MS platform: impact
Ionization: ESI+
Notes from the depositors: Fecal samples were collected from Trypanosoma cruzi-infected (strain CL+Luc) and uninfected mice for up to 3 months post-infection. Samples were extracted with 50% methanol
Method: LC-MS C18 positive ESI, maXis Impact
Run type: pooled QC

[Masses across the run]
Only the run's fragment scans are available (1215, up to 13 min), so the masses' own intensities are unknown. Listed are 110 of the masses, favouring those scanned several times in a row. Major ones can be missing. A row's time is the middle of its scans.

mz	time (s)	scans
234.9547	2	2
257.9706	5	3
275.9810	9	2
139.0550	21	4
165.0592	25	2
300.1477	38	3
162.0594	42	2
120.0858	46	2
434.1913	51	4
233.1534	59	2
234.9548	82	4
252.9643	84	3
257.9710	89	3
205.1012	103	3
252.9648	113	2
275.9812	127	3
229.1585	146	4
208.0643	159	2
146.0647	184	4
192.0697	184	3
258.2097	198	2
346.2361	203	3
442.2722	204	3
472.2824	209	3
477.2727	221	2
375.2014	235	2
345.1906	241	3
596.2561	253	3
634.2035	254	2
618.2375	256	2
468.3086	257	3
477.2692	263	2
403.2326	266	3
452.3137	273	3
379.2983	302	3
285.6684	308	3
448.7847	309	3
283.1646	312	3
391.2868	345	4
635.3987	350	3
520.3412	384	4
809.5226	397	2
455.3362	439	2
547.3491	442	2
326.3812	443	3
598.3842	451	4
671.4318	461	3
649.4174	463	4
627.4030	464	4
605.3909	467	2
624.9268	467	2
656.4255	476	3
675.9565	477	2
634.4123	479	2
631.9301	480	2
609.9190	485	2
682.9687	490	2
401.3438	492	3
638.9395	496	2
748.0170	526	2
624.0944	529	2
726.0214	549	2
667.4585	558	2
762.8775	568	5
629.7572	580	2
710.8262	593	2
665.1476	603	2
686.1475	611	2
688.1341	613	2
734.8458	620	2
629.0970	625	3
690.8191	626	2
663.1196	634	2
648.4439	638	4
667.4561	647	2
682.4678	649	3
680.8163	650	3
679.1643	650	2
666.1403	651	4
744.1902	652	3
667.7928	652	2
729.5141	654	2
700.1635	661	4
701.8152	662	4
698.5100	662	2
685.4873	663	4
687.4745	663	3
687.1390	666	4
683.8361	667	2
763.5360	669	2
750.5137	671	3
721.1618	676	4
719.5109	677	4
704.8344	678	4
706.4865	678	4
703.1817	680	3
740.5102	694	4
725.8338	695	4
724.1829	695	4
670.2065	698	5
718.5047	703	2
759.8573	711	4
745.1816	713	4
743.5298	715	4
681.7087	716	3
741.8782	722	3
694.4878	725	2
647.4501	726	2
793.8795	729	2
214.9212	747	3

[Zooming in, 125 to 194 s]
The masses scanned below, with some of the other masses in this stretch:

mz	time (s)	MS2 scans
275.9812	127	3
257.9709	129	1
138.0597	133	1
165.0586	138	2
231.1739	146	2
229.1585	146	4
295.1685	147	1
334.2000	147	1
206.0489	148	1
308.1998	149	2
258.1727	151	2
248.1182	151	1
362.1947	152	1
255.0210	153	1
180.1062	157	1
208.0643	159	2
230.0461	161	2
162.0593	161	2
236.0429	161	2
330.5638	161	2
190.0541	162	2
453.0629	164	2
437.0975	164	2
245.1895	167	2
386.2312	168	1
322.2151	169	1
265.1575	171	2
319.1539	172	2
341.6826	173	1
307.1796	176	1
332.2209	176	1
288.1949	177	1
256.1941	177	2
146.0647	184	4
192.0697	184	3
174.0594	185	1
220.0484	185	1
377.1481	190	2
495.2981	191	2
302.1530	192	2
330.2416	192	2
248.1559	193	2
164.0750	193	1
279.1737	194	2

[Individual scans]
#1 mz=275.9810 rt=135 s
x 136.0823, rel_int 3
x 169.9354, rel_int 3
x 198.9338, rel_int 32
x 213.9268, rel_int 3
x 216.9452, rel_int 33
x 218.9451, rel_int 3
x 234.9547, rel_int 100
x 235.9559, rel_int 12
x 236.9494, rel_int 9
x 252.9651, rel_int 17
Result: Reads as inorganic or metal-containing ion.

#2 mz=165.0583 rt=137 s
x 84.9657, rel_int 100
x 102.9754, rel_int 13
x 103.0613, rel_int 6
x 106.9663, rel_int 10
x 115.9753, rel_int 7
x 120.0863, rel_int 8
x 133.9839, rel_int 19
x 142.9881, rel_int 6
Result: Reads as inorganic or metal-containing ion. This scan alone may not settle the call.

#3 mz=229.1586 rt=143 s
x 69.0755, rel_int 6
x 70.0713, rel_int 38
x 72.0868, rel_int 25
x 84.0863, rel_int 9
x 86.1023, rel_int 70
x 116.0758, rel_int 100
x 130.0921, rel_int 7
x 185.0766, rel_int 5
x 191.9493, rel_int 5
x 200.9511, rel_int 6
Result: Ion formula probably C16H21O+. Possibly formed in the source. Some main peaks are unassigned, so the spectrum may be mixed.

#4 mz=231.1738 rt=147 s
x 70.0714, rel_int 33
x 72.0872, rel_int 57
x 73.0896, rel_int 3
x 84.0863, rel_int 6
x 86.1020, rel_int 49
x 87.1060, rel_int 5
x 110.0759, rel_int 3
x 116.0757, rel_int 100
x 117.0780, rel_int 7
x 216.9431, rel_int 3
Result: Composition C11H23N2O3+; not identified further. This scan alone may not settle the call. Some main peaks are unassigned, so the spectrum may be mixed.

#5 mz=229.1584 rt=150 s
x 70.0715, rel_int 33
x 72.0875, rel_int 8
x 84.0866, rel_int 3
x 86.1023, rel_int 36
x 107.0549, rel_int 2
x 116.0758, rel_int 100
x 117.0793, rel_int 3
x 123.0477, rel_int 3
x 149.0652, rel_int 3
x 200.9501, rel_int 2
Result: Ion formula probably C16H21O+. Possibly formed in the source. Some main peaks are unassigned, so the spectrum may be mixed.

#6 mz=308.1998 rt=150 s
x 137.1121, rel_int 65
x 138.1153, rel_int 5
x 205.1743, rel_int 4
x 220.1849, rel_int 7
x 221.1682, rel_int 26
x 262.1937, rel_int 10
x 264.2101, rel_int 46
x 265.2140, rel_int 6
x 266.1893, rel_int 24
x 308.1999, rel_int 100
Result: Ion formula probably C16H26N3O3+. This scan alone may not settle the call.
Annotated peaks: 221.1682 = C13H21N2O+ loss of C3H5NO2; 262.1937 = C15H24N3O+ loss of CH2O2; 264.2101 = C15H26N3O+ loss of CO2; 308.1999 = precursor

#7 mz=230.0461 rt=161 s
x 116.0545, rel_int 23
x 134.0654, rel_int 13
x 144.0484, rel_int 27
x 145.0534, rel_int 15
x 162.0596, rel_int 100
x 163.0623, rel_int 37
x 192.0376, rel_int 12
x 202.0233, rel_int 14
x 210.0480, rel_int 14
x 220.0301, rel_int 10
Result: C7H13NNaO4S+; most likely C7H13NO4S as [M+Na]+. No structure assigned. Likely class: Carboxylic acids and derivatives. This ion alone may not settle the call.
Annotated peaks: 116.0545 = C5H10NS+; 134.0654 = C5H12NOS+ loss of C2HNaO3; 144.0484 = C6H10NOS+ loss of CH3NaO3; 162.0596 = C6H12NO2S+ loss of CHNaO2

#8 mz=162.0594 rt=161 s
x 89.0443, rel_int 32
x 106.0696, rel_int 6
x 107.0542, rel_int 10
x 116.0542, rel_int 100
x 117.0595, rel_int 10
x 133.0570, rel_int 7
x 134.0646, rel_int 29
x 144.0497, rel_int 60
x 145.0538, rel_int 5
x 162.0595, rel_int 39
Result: C6H12NO2S+; most likely C6H11NO2S as [M+H]+. No structure assigned. This scan alone may not settle the call.
Annotated peaks: 106.0696 = C4H12NS+ loss of C2O2; 107.0542 = C4H11OS+ loss of C2HNO; 116.0542 = C5H10NS+ loss of CH2O2; 134.0646 = C5H12NOS+ loss of CO; 144.0497 = C6H10NOS+ loss of H2O; 162.0595 = precursor

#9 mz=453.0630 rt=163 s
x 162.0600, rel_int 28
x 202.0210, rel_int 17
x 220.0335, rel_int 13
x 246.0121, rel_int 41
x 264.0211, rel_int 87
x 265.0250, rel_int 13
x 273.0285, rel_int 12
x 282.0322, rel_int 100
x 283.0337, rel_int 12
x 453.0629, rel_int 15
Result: Formula candidates: C18H17N2O10S+, score 0.15. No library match.

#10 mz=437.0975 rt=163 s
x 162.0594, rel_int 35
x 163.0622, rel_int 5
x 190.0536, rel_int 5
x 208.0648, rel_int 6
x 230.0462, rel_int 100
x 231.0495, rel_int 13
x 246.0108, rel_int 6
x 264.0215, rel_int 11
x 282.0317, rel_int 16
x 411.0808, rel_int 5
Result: Ion formula probably C20H18N2NaO8+.
Annotated peaks: 230.0462 = C12H8NO4+; 411.0808 = C18H16N2NaO8+ loss of C2H2

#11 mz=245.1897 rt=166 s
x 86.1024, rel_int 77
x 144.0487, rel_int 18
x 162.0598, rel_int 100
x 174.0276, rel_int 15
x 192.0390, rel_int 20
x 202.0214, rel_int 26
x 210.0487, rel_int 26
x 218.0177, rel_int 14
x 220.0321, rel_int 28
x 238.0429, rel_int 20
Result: Ion formula probably C12H25N2O3+. This scan alone may not settle the call. Some main peaks are unassigned, so the spectrum may be mixed.

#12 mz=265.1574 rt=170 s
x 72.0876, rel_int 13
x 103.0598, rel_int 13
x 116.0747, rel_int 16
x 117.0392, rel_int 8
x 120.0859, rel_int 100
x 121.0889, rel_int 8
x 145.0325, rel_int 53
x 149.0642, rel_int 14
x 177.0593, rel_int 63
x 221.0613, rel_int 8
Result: C14H21N2O3+; most likely C14H20N2O3 as [M+H]+. No structure assigned. Some main peaks are unassigned, so the spectrum may be mixed.

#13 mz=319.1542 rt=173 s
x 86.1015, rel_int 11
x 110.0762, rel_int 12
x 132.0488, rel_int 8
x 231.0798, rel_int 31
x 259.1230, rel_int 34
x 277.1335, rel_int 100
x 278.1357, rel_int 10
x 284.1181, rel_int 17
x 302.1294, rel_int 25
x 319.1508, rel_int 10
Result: Ion formula probably C14H19N6O3+. This scan alone may not settle the call.
Annotated peaks: 231.0798 = C12H11N2O3+ loss of C2H8N4; 259.1230 = C13H15N4O2+ loss of CH4N2O; 277.1335 = C13H17N4O3+ loss of CH2N2; 284.1181 = C14H14N5O2+ loss of H2O + NH3; 302.1294 = C14H16N5O3+ loss of NH3; 319.1508 = precursor

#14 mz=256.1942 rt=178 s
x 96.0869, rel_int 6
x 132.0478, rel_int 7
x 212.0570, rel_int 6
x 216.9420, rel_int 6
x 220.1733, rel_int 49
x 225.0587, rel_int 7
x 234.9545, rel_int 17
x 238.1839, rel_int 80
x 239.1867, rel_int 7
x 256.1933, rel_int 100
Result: Ion formula probably C14H26NO3+. This scan alone may not settle the call.

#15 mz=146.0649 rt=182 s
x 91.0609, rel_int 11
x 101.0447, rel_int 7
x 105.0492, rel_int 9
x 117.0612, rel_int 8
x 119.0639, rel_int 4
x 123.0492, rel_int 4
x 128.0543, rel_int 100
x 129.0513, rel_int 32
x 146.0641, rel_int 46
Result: C6H12NOS+; most likely C6H11NOS as [M+H]+. No structure assigned. This scan alone may not settle the call.
Annotated peaks: 128.0543 = C6H10NS+ loss of H2O; 146.0641 = precursor

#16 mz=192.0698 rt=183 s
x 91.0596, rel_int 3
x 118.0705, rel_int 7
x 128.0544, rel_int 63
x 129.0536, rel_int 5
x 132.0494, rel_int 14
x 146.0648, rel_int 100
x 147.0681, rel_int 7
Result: Tentatively N-acetyl-dl-methionine, CSCCC(NC(C)=O)C(=O)O (C7H13NO3S, [M+H]+). Likely class: Carboxylic acids and derivatives.
Candidates for C7H13NO3S [M+H]+, with the chance of each: N-acetyl-dl-methionine, CSCCC(NC(C)=O)C(=O)O: 52%; CC(=O)CNC(CCS)C(=O)O: 5%; something else: 43%
Annotated peaks: 118.0705 = C5H12NS+ loss of C2H2O3; 128.0544 = C6H10NS+ loss of CH2O2 + H2O; 132.0494 = C5H10NOS+ loss of C2H4O2; 146.0648 = C6H12NOS+ loss of CH2O2

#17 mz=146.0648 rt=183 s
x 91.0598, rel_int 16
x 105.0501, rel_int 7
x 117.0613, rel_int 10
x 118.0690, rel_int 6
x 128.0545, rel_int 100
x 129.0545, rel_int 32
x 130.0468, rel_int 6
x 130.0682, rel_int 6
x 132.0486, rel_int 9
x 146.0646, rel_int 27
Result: C6H12NOS+; most likely C6H11NOS as [M+H]+. No structure assigned. This scan alone may not settle the call.
Annotated peaks: 118.0690 = C5H12NS+ loss of CO; 128.0545 = C6H10NS+ loss of H2O; 132.0486 = C5H10NOS+ loss of CH2; 146.0646 = precursor

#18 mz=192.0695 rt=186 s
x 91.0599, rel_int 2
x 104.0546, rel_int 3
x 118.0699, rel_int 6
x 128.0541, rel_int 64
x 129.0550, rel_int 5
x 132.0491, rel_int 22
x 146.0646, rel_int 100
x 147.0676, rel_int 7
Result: Tentatively N-acetyl-dl-methionine, CSCCC(NC(C)=O)C(=O)O (C7H13NO3S, [M+H]+). Likely class: Carboxylic acids and derivatives.
Candidates for C7H13NO3S [M+H]+, with the chance of each: N-acetyl-dl-methionine, CSCCC(NC(C)=O)C(=O)O: 52%; CC(=O)CNC(CCS)C(=O)O: 5%; something else: 43%
Annotated peaks: 118.0699 = C5H12NS+ loss of C2H2O3; 128.0541 = C6H10NS+ loss of CH2O2 + H2O; 132.0491 = C5H10NOS+ loss of C2H4O2; 146.0646 = C6H12NOS+ loss of CH2O2

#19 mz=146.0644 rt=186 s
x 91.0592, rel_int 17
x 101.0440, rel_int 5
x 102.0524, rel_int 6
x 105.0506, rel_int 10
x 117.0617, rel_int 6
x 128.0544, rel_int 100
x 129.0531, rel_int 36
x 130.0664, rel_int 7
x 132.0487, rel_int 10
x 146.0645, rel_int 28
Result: C6H12NOS+; most likely C6H11NOS as [M+H]+. No structure assigned. This scan alone may not settle the call.
Annotated peaks: 91.0592 = C4H11S+ loss of C2HNO; 101.0440 = C5H9S+ loss of CH3NO; 128.0544 = C6H10NS+ loss of H2O; 132.0487 = C5H10NOS+ loss of CH2; 146.0645 = precursor

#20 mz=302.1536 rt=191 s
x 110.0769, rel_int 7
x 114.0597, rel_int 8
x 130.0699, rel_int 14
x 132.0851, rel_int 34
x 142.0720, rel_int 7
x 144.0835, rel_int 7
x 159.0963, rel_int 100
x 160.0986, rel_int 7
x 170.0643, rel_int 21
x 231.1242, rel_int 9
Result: Formula candidates: C13H24N3O3S+, score 0.58. The first would be C13H23N3O3S as [M+H]+. Under C13H24N3O3S+: assigned ions: 170.0643 C8H12NOS+, 159.0963 C7H15N2S+, 132.0851 C6H14NS+, 130.0699 C6H12NS+. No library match.

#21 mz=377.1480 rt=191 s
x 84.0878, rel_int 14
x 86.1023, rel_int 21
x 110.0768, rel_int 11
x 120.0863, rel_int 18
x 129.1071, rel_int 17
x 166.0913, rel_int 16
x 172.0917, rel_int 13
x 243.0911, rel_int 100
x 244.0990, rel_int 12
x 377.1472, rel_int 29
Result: Tentatively Riboflavin, Cc1cc2nc3c(=O)[nH]c(=O)nc-3n(CC(O)C(O)C(O)CO)c2cc1C (C17H20N4O6, [M+H]+). Likely class: Pteridines and derivatives.
Candidates for C17H20N4O6 [M+H]+, with the chance of each: Riboflavin, Cc1cc2nc3c(=O)[nH]c(=O)nc-3n(CC(O)C(O)C(O)CO)c2cc1C: 58%; Cc1ccc2c(nc3c(=O)[nH]c(=O)nc-3n2CC(O)C(O)C(O)CO)c1C: 8%; Cc1cc2nc3[nH]c(=O)n(CC(O)C(O)C(O)CO)c(=O)c3nc2cc1C: 3%; something else: 31%
Annotated peaks: 244.0990 = C14H14NO3+; 377.1472 = precursor

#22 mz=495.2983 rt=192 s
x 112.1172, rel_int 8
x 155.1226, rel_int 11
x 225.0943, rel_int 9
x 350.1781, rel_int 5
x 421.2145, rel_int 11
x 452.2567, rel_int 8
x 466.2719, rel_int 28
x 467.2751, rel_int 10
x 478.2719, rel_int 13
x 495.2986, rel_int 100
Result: C28H39N4O4+; most likely C28H38N4O4 as [M+H]+. No structure assigned. Likely class: Macrolactams.
Candidates for C28H38N4O4 [M+H]+, with the chance of each: O=C1CC2NCCCNCCCCN(CCCN1)C(=O)CCc1ccc(O)c(c1)Oc1ccc2cc1 (in silico): 17%; something else: 83%
Annotated peaks: 225.0943 = C15H13O2+; 350.1781 = C22H24NO3+; 421.2145 = C25H29N2O4+ loss of C3H10N2; 452.2567 = C26H34N3O4+ loss of C2H5N; 466.2719 = C27H36N3O4+ loss of CH3N; 478.2719 = C28H36N3O4+ loss of NH3; 495.2986 = precursor

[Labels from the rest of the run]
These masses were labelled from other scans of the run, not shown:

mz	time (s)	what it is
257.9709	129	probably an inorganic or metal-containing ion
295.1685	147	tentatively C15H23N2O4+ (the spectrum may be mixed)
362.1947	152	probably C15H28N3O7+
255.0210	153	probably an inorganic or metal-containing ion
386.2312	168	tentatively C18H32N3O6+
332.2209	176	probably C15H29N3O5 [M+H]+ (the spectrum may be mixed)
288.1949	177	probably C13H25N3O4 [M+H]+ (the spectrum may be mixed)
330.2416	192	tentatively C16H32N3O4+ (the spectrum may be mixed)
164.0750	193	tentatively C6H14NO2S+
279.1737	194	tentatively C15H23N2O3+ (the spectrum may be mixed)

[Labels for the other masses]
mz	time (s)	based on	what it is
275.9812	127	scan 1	probably an inorganic or metal-containing ion
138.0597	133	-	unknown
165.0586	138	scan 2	probably an inorganic or metal-containing ion
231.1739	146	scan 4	probably C11H23N2O3+ (the spectrum may be mixed)
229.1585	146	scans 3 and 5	tentatively C16H21O+ (the spectrum may be mixed)
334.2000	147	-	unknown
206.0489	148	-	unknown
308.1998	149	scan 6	tentatively C16H26N3O3+
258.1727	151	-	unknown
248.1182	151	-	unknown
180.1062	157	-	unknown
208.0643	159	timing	probably [M+H]+ of the molecule that gives 230.0461 (C7H13NO4S)
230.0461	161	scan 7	probably C7H13NO4S [M+Na]+
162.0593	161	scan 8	probably C6H11NO2S [M+H]+
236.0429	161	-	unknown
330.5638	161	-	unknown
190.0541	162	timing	probably [M+H-H2O]+ of the molecule that gives 230.0461 (C7H13NO4S)
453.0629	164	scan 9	unknown
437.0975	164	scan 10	tentatively C20H18N2NaO8+
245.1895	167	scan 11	tentatively C12H25N2O3+ (the spectrum may be mixed)
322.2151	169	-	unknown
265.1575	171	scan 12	probably C14H20N2O3 [M+H]+ (the spectrum may be mixed)
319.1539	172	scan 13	tentatively C14H19N6O3+
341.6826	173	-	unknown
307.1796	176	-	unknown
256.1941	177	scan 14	tentatively C14H26NO3+
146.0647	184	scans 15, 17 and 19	probably C6H11NOS [M+H]+
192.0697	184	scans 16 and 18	tentatively N-acetyl-dl-methionine, C7H13NO3S [M+H]+
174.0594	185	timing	probably [M+H-H2O]+ of the molecule that gives 192.0697 (tentatively N-acetyl-dl-methionine)
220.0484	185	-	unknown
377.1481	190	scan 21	tentatively Riboflavin, C17H20N4O6 [M+H]+
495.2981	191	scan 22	probably C28H38N4O4 [M+H]+
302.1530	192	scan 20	unknown
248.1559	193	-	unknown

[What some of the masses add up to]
- At 161 s, 3 masses probably come from one molecule, C7H13NO4S: 230.0461 [M+Na]+, 208.0643 [M+H]+ and 190.0541 [M+H-H2O]+.
- At 184 s, 2 masses probably come from one molecule, tentatively N-acetyl-dl-methionine (C7H13NO3S): 192.0697 [M+H]+ and 174.0594 [M+H-H2O]+.